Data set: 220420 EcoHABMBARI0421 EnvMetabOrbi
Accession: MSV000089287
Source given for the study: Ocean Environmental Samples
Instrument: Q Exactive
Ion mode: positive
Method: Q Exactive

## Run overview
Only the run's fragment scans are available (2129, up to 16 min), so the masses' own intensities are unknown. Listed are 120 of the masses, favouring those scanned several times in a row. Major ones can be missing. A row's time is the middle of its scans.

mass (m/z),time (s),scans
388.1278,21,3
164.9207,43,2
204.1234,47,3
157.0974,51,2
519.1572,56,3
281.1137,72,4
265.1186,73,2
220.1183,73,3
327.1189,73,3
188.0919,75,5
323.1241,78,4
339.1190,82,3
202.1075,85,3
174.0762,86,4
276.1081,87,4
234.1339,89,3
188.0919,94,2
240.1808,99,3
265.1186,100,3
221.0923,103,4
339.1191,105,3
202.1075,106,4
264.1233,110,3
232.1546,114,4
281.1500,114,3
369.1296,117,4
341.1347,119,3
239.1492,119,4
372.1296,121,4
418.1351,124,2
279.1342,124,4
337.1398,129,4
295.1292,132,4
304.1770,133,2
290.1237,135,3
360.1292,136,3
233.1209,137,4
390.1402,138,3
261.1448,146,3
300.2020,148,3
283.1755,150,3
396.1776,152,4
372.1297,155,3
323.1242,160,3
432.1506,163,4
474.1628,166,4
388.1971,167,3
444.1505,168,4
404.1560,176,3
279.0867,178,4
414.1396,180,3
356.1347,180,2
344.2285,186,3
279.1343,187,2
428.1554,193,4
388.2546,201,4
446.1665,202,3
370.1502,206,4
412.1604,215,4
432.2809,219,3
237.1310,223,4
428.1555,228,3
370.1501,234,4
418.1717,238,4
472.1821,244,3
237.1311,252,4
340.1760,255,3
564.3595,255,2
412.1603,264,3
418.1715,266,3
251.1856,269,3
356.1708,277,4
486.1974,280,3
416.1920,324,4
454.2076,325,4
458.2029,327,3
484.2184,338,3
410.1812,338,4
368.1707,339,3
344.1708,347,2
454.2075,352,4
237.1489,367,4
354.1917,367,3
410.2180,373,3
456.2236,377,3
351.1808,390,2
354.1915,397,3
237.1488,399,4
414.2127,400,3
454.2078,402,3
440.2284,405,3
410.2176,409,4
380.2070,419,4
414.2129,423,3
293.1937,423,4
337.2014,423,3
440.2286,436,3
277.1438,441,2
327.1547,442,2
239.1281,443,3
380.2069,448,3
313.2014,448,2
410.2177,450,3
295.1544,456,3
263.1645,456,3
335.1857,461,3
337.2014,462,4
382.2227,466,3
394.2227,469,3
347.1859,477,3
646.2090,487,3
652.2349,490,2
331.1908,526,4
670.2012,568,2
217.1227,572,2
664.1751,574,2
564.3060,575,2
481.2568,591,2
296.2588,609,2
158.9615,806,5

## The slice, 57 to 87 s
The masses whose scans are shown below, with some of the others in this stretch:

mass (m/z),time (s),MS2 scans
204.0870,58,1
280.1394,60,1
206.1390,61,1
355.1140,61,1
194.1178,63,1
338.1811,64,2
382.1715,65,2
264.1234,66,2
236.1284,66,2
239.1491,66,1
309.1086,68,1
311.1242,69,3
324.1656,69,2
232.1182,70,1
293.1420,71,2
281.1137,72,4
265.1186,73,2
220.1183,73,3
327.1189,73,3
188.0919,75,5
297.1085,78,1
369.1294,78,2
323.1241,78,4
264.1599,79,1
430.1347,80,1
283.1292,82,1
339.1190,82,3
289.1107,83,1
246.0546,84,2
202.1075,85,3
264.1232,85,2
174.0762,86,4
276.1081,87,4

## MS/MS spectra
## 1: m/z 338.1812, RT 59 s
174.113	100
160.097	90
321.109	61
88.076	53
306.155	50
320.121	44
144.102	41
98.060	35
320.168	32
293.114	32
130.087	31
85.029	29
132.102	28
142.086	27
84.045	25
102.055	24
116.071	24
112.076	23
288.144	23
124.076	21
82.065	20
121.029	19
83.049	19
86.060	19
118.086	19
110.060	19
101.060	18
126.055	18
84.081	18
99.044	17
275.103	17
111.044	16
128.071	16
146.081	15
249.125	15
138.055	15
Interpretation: Fragments: 174.113 C8H16NO3+, 160.097 C7H14NO3+. Likely formula C14H27NO8 ([M+H]+, ion C14H28NO8+). (p = 0.95) Likely class: Organooxygen compounds.

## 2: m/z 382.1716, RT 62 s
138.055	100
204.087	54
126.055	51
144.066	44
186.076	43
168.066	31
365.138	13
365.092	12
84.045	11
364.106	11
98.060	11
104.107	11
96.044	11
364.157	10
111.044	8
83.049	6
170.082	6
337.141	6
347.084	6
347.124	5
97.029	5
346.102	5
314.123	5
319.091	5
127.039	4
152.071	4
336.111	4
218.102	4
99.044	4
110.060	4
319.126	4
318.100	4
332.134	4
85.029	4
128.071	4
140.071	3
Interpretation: Likely formula C15H27NO10 ([M+H]+, ion C15H28NO10+). (p = 0.96) Likely class: Organooxygen compounds.

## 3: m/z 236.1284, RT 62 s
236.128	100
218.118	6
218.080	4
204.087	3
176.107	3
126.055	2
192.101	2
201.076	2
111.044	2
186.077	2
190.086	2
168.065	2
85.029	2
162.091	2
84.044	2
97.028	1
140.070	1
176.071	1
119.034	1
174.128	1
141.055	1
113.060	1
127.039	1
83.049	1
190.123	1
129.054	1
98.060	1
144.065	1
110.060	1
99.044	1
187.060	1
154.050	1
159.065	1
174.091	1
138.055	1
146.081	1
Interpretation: Peaks explained: 218.118 C13H16NO2+, 176.107 C11H14NO+, 126.055 C6H8NO2+. Composition C13H18NO3+; not identified further. (p = 1.00)

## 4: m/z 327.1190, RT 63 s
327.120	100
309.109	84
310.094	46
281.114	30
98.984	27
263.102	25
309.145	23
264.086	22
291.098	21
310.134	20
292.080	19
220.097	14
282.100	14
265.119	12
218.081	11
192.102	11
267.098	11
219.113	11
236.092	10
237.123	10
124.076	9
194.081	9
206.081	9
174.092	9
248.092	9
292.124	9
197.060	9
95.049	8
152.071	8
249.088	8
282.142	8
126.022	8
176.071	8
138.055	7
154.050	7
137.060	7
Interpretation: Fragment formulas: 309.109 C14H17N2O6+, 291.098 C14H15N2O5+, 281.114 C13H17N2O5+, 264.086 C13H14NO5+. Composition C14H19N2O7+; not identified further. (p = 0.92)

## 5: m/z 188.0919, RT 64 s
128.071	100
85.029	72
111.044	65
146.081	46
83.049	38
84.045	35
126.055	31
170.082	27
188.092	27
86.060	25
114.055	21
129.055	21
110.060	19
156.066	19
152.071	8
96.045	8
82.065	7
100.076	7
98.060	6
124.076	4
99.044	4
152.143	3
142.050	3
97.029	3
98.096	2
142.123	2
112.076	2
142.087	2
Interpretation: Peaks explained: 128.071 C6H10NO2+, 111.044 C6H7O2+, 85.029 C4H5O2+. Composition C8H14NO4+; not identified further. (p = 1.00) Likely class: Organooxygen compounds. Possibly formed in the source.

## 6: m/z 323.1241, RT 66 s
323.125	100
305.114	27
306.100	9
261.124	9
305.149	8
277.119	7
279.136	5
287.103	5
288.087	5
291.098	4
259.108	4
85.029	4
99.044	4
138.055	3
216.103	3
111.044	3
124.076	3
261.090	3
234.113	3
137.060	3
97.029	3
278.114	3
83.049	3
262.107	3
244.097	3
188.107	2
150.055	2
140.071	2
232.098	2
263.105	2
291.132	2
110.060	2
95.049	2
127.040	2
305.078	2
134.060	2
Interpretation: Assigned product ions: 305.114 C15H17N2O5+, 261.124 C14H17N2O3+. Composition C15H19N2O6+; not identified further. (p = 0.99)

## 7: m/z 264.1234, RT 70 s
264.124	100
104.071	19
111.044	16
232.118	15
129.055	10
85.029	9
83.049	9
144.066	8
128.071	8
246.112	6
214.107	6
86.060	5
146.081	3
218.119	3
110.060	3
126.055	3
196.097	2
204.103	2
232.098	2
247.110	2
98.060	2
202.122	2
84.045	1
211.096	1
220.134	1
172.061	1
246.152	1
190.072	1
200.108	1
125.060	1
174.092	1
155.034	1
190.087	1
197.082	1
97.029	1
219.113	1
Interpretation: Fragment formulas: 111.044 C6H7O2+, 104.071 C4H10NO2+. Composition C14H18NO4+; not identified further. (p = 1.00)

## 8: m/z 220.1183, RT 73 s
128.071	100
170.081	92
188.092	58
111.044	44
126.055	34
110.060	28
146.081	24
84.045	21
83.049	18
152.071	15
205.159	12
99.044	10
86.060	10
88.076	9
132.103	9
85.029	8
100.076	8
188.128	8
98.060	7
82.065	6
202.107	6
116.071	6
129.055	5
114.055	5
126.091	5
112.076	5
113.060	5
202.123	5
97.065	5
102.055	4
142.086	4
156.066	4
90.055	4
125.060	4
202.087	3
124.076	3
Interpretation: Fragment formulas: 188.092 C8H14NO4+, 170.081 C8H12NO3+, 128.071 C6H10NO2+, 126.055 C6H8NO2+, 111.044 C6H7O2+, 110.060 C6H8NO+. Composition C9H18NO5+; not identified further. (p = 1.00) Likely class: Organooxygen compounds.

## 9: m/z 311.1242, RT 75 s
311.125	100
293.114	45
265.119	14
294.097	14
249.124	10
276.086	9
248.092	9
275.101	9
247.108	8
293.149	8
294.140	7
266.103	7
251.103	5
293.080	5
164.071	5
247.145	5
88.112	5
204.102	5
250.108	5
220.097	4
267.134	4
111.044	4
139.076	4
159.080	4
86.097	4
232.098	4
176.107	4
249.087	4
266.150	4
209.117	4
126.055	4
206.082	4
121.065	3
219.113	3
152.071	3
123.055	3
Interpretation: Fragments: 294.097 C14H16NO6+, 293.114 C14H17N2O5+, 265.119 C13H17N2O4+, 249.124 C13H17N2O3+, 248.092 C13H14NO4+, 247.108 C13H15N2O3+. Likely formula C14H18N2O6 ([M+H]+, ion C14H19N2O6+). (p = 0.85)

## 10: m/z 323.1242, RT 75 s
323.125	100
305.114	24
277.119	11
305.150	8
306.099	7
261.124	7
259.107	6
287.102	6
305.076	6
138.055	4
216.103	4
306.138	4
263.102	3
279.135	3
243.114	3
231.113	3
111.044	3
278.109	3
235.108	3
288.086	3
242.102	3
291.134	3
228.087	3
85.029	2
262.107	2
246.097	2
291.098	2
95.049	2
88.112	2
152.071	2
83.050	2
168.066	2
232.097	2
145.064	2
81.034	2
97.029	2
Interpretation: Fragments: 305.114 C15H17N2O5+, 287.102 C15H15N2O4+, 277.119 C14H17N2O4+, 261.124 C14H17N2O3+, 259.107 C14H15N2O3+, 138.055 C7H8NO2+. Composition C15H19N2O6+; not identified further. (p = 0.99)

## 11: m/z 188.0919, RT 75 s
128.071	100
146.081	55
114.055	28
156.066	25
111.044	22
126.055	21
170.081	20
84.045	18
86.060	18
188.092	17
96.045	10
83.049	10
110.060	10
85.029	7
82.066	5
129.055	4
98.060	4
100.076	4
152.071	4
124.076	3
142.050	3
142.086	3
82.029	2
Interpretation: Peaks explained: 146.081 C6H12NO3+, 128.071 C6H10NO2+. Composition C8H14NO4+; not identified further. (p = 1.00) Likely class: Organooxygen compounds. Possibly formed in the source.

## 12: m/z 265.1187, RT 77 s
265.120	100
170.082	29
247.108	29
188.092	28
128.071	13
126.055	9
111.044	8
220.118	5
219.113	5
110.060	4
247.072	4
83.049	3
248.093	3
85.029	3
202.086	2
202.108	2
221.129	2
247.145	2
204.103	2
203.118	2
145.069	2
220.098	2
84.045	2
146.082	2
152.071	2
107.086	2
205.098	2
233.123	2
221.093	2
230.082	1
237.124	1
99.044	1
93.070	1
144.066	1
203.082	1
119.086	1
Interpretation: Fragment formulas: 247.108 C13H15N2O3+, 188.092 C8H14NO4+, 170.082 C8H12NO3+, 128.071 C6H10NO2+. Composition C13H17N2O4+; not identified further. (p = 0.99)

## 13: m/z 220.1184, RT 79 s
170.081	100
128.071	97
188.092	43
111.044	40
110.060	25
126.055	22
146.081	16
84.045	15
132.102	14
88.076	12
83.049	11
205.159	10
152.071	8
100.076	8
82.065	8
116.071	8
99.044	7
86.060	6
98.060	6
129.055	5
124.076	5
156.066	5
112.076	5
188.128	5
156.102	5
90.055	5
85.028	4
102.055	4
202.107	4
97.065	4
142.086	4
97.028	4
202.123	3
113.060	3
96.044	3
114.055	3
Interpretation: Fragment formulas: 188.092 C8H14NO4+, 170.081 C8H12NO3+, 128.071 C6H10NO2+, 126.055 C6H8NO2+, 111.044 C6H7O2+, 110.060 C6H8NO+. Composition C9H18NO5+; not identified further. (p = 1.00) Likely class: Organooxygen compounds.

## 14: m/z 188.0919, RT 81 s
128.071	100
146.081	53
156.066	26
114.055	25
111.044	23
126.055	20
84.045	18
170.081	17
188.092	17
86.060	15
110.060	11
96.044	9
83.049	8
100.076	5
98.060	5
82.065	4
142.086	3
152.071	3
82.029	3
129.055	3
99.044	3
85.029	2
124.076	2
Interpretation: Composition C8H14NO4+; not identified further. (p = 1.00) Likely class: Organooxygen compounds. Possibly formed in the source.

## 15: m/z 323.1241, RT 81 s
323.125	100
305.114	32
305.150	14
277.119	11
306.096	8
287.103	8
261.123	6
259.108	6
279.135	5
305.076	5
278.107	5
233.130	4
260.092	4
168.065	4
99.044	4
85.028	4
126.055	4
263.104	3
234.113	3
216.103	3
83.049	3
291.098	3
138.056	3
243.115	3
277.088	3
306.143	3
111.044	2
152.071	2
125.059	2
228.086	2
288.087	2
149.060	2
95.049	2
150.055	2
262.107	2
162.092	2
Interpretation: Fragments: 305.114 C15H17N2O5+, 277.119 C14H17N2O4+. Composition C15H19N2O6+; not identified further. (p = 0.99)

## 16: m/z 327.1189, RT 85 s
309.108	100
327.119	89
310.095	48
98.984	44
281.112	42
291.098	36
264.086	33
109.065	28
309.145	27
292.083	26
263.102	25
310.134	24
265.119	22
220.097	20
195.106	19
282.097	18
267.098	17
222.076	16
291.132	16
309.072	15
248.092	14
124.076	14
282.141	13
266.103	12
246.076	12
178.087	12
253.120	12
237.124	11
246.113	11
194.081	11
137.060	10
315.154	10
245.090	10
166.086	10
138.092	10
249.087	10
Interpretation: Assigned product ions: 309.108 C14H17N2O6+, 292.083 C14H14NO6+, 291.098 C14H15N2O5+, 265.119 C13H17N2O4+, 264.086 C13H14NO5+, 109.065 C7H9O+. Composition C14H19N2O7+; not identified further. (p = 0.92)

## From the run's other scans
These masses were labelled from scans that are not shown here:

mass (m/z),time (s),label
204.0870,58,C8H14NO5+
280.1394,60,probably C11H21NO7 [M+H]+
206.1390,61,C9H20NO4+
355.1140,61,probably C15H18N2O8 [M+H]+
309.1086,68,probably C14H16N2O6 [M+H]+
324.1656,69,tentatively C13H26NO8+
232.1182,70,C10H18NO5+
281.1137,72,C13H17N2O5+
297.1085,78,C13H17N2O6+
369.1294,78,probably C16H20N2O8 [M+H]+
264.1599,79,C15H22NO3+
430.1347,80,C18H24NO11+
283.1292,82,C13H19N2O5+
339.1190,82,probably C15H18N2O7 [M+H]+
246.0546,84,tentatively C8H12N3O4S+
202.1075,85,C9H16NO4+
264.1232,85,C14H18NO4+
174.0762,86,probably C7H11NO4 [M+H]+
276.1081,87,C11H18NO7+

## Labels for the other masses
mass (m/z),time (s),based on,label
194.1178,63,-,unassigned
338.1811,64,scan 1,probably C14H27NO8 [M+H]+
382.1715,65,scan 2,probably C15H27NO10 [M+H]+
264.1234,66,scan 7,C14H18NO4+
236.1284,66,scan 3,C13H18NO3+
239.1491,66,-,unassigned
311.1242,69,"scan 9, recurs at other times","probably C14H18N2O6 [M+H]+ (perhaps background, or a peak's tail)"
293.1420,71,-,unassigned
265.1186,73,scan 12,C13H17N2O4+
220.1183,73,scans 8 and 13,C9H18NO5+
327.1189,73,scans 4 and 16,C14H19N2O7+
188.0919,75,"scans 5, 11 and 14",C8H14NO4+
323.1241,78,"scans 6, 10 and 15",C15H19N2O6+
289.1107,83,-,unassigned